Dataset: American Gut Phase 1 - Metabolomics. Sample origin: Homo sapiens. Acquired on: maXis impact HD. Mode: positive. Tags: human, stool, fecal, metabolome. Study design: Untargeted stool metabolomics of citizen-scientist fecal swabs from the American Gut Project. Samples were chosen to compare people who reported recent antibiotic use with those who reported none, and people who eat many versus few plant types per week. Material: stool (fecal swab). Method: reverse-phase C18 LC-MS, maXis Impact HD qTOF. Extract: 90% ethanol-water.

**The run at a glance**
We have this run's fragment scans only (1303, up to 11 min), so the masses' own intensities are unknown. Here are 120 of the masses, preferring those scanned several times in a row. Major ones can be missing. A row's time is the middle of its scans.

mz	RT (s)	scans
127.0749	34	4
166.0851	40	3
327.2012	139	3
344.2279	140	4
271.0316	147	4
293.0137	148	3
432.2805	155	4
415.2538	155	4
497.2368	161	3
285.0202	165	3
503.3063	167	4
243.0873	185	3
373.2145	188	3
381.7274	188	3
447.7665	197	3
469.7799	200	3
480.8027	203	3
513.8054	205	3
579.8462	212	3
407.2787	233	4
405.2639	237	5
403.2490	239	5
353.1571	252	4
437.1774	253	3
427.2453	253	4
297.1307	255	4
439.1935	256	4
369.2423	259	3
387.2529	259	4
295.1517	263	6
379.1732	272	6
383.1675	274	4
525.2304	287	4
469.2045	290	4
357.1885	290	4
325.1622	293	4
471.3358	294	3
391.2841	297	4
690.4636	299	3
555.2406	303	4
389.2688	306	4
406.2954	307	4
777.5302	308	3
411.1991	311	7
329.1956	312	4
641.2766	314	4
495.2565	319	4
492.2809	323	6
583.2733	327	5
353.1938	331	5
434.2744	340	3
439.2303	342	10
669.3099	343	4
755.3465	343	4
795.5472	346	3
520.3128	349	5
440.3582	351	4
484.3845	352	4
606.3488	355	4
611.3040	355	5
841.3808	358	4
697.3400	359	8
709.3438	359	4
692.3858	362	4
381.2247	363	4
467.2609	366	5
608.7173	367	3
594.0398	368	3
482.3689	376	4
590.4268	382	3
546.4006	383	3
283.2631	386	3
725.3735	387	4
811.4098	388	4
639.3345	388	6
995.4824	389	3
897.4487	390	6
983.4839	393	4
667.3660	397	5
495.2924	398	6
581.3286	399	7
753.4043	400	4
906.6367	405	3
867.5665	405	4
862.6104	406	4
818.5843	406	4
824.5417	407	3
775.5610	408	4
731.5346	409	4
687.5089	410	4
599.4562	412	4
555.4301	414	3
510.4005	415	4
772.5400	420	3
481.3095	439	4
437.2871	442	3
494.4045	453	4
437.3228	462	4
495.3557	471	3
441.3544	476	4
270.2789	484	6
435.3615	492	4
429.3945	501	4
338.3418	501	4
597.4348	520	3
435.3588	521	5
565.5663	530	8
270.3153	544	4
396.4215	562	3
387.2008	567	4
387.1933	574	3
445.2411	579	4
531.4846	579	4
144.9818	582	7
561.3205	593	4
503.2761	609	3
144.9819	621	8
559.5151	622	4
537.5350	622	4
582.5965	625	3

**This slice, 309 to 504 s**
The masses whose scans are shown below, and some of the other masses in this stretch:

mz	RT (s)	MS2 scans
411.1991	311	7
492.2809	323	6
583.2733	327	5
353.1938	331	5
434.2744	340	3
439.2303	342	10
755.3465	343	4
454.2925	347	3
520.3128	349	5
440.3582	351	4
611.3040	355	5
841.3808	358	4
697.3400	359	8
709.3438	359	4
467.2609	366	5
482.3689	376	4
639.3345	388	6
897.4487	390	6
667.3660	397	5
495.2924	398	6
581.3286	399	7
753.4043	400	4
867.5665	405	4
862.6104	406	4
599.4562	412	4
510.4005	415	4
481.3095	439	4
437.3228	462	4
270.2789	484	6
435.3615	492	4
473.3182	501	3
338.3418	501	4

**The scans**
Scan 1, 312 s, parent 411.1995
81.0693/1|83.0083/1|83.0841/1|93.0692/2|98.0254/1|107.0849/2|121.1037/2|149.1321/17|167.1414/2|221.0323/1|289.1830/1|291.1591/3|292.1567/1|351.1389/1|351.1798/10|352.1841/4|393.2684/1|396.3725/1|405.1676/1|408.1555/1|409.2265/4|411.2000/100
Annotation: Likely formula C19H32O8 ([M+Na]+, ion C19H32NaO8+). Class: Carboxylic acids and derivatives.
Annotated peaks:
81.0693 C6H9+
93.0692 C7H9+
107.0849 C8H11+
149.1321 C11H17+
291.1591 C17H23O4+
351.1389 C16H24NaO7+ (C3H8O lost)
351.1798 C19H27O6+
411.2000 precursor

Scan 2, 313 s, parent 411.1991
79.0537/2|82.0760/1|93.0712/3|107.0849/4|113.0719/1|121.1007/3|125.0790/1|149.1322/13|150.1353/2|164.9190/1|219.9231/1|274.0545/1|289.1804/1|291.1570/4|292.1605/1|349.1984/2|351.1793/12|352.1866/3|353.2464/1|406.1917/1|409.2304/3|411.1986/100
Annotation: Likely formula C19H32O8 ([M+Na]+, ion C19H32NaO8+). Class: Carboxylic acids and derivatives.
Annotated peaks:
79.0537 C6H7+
107.0849 C8H11+
121.1007 C9H13+
149.1322 C11H17+
289.1804 C18H25O3+
349.1984 C18H30NaO5+ (CH2O3 lost)
411.1986 precursor

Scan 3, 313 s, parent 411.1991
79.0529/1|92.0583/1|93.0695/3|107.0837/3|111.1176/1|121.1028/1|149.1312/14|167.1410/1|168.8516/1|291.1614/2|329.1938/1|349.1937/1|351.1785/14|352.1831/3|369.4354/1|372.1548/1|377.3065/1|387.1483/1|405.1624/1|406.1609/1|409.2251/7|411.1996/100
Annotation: Likely formula C19H32O8 ([M+Na]+, ion C19H32NaO8+). Class: Carboxylic acids and derivatives.
Annotated peaks:
93.0695 C7H9+
111.1176 C8H15+
149.1312 C11H17+
167.1410 C9H20NaO+
411.1996 precursor

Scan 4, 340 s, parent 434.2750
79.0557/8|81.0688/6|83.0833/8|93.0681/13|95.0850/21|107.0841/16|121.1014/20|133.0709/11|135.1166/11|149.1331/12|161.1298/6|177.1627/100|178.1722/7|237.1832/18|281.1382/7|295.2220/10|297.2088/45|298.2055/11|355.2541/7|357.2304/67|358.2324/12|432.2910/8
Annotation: The ion is C21H40NO8+. Class: Carboxylic acids and derivatives.
Annotated peaks:
81.0688 C6H9+
95.0850 C7H11+
121.1014 C9H13+
135.1166 C10H15+
149.1331 C11H17+
177.1627 C13H21+
237.1832 C15H25O2+ (C6H15NO6 lost)
297.2088 C20H27NO+•

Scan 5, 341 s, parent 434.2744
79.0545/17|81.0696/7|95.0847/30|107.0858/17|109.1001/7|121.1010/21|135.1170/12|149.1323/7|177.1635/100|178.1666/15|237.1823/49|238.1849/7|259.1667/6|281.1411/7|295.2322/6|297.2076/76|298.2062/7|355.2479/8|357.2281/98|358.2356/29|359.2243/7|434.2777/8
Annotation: The ion is C21H40NO8+. Class: Carboxylic acids and derivatives.
Annotated peaks:
79.0545 C6H7+
81.0696 C6H9+
95.0847 C7H11+
107.0858 C8H11+
109.1001 C8H13+
121.1010 C9H13+
135.1170 C10H15+
149.1323 C11H17+
177.1635 C13H21+
297.2076 C20H27NO+•
355.2479 C20H35O5+ (CH5NO3 lost)
357.2281 C19H33O6+ (C2H7NO2 lost)
434.2777 precursor

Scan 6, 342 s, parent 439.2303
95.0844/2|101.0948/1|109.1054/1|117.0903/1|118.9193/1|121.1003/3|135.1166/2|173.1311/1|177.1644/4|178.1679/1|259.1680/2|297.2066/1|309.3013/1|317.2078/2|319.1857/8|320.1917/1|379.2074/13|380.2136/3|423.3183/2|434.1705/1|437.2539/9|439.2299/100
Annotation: Likely formula C21H36O8 ([M+Na]+, ion C21H36NaO8+). Class: Carboxylic acids and derivatives.
Annotated peaks:
95.0844 C7H11+
117.0903 C6H13O2+
121.1003 C9H13+
135.1166 C10H15+
173.1311 C13H17+
177.1644 C13H21+
259.1680 C15H24NaO2+ (C6H12O6 lost)
297.2066 C17H29O4+ (C4H7NaO4 lost)
317.2078 C18H30NaO3+ (C3H6O5 lost)
319.1857 C17H28NaO4+ (C4H8O4 lost)
379.2074 C19H32NaO6+ (C2H4O2 lost)
439.2299 precursor

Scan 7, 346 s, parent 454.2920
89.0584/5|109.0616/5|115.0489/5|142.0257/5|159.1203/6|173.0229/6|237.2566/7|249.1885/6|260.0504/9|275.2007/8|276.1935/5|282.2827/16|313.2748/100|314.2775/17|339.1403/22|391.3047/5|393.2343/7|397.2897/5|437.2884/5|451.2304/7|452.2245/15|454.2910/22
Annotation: [M+H]+ of LPE 16:0, C21H44NO7P (rule-based lipid annotation). Branching and the place of the chain on the backbone are not determined.
Annotated peaks:
142.0257 C2H9NO4P+
237.2566 C17H33+
275.2007 C18H27O2+
313.2748 C19H37O3+ (C2H8NO4P lost)
454.2910 precursor

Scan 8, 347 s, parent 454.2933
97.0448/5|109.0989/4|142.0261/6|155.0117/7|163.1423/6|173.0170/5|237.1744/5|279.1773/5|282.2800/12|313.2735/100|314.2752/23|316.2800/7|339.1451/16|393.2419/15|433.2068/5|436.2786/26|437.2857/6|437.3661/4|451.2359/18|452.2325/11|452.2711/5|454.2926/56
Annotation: Lipid: LPE 16:0 (C21H44NO7P, [M+H]+).
Annotated peaks:
142.0261 C2H9NO4P+
282.2800 C18H36NO+ (C3H9O6P lost)
313.2735 C19H37O3+ (C2H8NO4P lost)
454.2926 precursor

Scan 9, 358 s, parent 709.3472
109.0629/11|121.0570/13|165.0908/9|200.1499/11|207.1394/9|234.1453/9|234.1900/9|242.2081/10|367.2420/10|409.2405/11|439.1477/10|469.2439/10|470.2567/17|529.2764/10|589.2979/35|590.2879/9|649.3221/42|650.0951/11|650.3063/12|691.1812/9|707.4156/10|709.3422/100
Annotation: Ion C36H44F3N8O4+; neutral C36H43F3N8O4, RDBE 18; structure open.
Annotated peaks:
109.0629 C5H7N3+•
121.0570 C4H7F2N2+
200.1499 C8H18N5O+
207.1394 C10H20FO3+
242.2081 C10H24N7+
590.2879 C31H37FN7O4+ (C5H7F2N lost)
649.3221 C34H40F3N8O2+ (C2H4O2 lost)
650.3063 C34H39F3N7O3+ (C2H5NO lost)
709.3422 precursor

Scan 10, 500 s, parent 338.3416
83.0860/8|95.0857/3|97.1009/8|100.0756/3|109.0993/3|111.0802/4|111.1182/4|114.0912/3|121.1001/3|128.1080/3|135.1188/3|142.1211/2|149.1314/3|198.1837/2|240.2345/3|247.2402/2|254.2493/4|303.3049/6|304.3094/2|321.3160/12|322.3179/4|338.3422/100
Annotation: Likely formula C22H43NO ([M+H]+, ion C22H44NO+). Class: Fatty Acyls.
Annotated peaks:
83.0860 C6H11+
95.0857 C7H11+
97.1009 C7H13+
100.0756 C5H10NO+
111.0802 C7H11O+
114.0912 C6H12NO+
121.1001 C9H13+
149.1314 C11H17+
198.1837 C12H24NO+ (C10H20 lost)
303.3049 C22H39+ (H2O + NH3 lost)
321.3160 C22H41O+ (NH3 lost)
338.3422 precursor

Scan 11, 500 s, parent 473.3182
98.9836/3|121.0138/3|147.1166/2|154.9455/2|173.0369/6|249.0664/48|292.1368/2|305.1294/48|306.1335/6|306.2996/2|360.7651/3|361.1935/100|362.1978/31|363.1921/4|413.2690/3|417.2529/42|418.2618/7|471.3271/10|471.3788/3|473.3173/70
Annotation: Likely formula C29H45O3P ([M+H]+, ion C29H46O3P+).
Structure candidates for C29H45O3P [M+H]+, most likely first:
CC(C)(C)c1ccc(OP(C)(=O)Oc2ccc(C(C)(C)C)cc2C(C)(C)C)c(C(C)(C)C)c1, p=0.25
bis(2,4-ditert-butylphenyl) methyl phosphite, COP(Oc1ccc(C(C)(C)C)cc1C(C)(C)C)Oc1ccc(C(C)(C)C)cc1C(C)(C)C, p=0.14
Cc1cc(C(C)(C)C)c(OP(O)Oc2ccc(C(C)(C)C)cc2C(C)(C)C)c(C(C)(C)C)c1, p=0.11
none of these, p=0.50
Annotated peaks:
173.0369 C7H10O3P+
249.0664 C13H14O3P+
305.1294 C17H22O3P+ (C12H24 lost)
361.1935 C21H30O3P+ (C8H16 lost)
417.2529 C25H38O3P+ (C4H8 lost)
473.3173 precursor

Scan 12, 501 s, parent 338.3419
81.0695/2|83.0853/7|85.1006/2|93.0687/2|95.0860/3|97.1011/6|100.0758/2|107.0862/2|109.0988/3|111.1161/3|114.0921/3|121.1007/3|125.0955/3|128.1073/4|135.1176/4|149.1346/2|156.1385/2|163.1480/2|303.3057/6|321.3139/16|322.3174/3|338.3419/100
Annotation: C22H43NO, seen as [M+H]+: FA 22:1 amide. Belongs to fatty acid amide.
Annotated peaks:
81.0695 C6H9+
83.0853 C6H11+
85.1006 C6H13+
93.0687 C7H9+
95.0860 C7H11+
97.1011 C7H13+
100.0758 C5H10NO+
107.0862 C8H11+
111.1161 C8H15+
114.0921 C6H12NO+
121.1007 C9H13+
125.0955 C8H13O+
128.1073 C7H14NO+
156.1385 C9H18NO+ (C13H26 lost)
163.1480 C12H19+
303.3057 C22H39+ (H2O + NH3 lost)
321.3139 C22H41O+ (NH3 lost)
338.3419 precursor

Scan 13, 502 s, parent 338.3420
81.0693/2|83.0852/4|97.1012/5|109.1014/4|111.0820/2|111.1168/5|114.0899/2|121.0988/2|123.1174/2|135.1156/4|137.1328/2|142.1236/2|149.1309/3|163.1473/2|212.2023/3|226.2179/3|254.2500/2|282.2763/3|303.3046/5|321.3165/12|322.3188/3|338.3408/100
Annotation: Likely formula C22H43NO ([M+H]+, ion C22H44NO+). Class: Fatty Acyls.
Annotated peaks:
81.0693 C6H9+
83.0852 C6H11+
97.1012 C7H13+
109.1014 C8H13+
111.1168 C8H15+
123.1174 C9H15+
135.1156 C10H15+
137.1328 C10H17+
163.1473 C12H19+
303.3046 C22H39+ (H2O + NH3 lost)
321.3165 C22H41O+ (NH3 lost)
338.3408 precursor

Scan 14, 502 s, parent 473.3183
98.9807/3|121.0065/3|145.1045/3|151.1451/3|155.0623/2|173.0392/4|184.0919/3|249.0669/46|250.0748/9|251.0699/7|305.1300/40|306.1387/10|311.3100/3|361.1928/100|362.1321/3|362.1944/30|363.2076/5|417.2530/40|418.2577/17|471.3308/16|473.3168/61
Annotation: Likely formula C29H45O3P ([M+H]+, ion C29H46O3P+).
Structure candidates for C29H45O3P [M+H]+, most likely first:
CC(C)(C)c1ccc(OP(C)(=O)Oc2ccc(C(C)(C)C)cc2C(C)(C)C)c(C(C)(C)C)c1, p=0.25
bis(2,4-ditert-butylphenyl) methyl phosphite, COP(Oc1ccc(C(C)(C)C)cc1C(C)(C)C)Oc1ccc(C(C)(C)C)cc1C(C)(C)C, p=0.14
Cc1cc(C(C)(C)C)c(OP(O)Oc2ccc(C(C)(C)C)cc2C(C)(C)C)c(C(C)(C)C)c1, p=0.11
none of these, p=0.50
Annotated peaks:
249.0669 C13H14O3P+
305.1300 C17H22O3P+ (C12H24 lost)
361.1928 C21H30O3P+ (C8H16 lost)
363.2076 C21H32O3P+ (C8H14 lost)
417.2530 C25H38O3P+ (C4H8 lost)
473.3168 precursor

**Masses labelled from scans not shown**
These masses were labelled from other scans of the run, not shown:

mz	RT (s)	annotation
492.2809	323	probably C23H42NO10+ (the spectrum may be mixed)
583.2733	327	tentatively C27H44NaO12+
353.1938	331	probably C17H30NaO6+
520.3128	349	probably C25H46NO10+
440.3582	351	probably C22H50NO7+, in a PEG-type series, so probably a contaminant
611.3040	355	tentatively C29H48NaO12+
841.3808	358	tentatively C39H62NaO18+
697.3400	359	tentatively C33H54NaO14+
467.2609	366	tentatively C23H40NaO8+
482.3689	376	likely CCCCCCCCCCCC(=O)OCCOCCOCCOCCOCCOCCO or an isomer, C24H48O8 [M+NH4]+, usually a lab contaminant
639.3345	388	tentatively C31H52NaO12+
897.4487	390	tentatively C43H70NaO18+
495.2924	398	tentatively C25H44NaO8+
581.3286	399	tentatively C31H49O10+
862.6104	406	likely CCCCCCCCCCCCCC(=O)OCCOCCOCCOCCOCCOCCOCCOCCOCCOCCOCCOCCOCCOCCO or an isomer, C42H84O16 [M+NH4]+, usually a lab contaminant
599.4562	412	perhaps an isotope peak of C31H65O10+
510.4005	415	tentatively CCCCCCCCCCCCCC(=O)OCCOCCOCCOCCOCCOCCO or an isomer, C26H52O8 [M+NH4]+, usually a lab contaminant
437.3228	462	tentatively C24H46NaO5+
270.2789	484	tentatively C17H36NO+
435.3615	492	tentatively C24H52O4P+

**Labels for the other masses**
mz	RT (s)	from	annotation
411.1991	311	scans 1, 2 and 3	probably C19H32O8 [M+Na]+
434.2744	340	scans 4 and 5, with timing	probably [M+NH4]+ of the molecule that gives 439.2303 (C21H36O8)
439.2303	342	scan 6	probably C21H36O8 [M+Na]+
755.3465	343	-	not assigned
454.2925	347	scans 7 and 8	LPE 16:0, C21H44NO7P [M+H]+
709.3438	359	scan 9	C36H44F3N8O4+
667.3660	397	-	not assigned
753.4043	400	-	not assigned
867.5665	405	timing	probably [M+Na]+ of the molecule that gives 862.6104 (C42H84O16), usually a lab contaminant
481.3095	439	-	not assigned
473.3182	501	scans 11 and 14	probably C29H45O3P [M+H]+
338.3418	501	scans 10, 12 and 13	putatively FA 22:1 amide, C22H43NO [M+H]+, usually a lab contaminant

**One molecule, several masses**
- At 342 s, 2 masses probably come from one molecule, C21H36O8: 439.2303 [M+Na]+ and 434.2744 [M+NH4]+.
- At 406 s, 2 masses probably come from one molecule, likely CCCCCCCCCCCCCC(=O)OCCOCCOCCOCCOCCOCCOCCOCCOCCOCCOCCOCCOCCOCCO or an isomer (C42H84O16), usually a lab contaminant: 862.6104 [M+NH4]+ and 867.5665 [M+Na]+.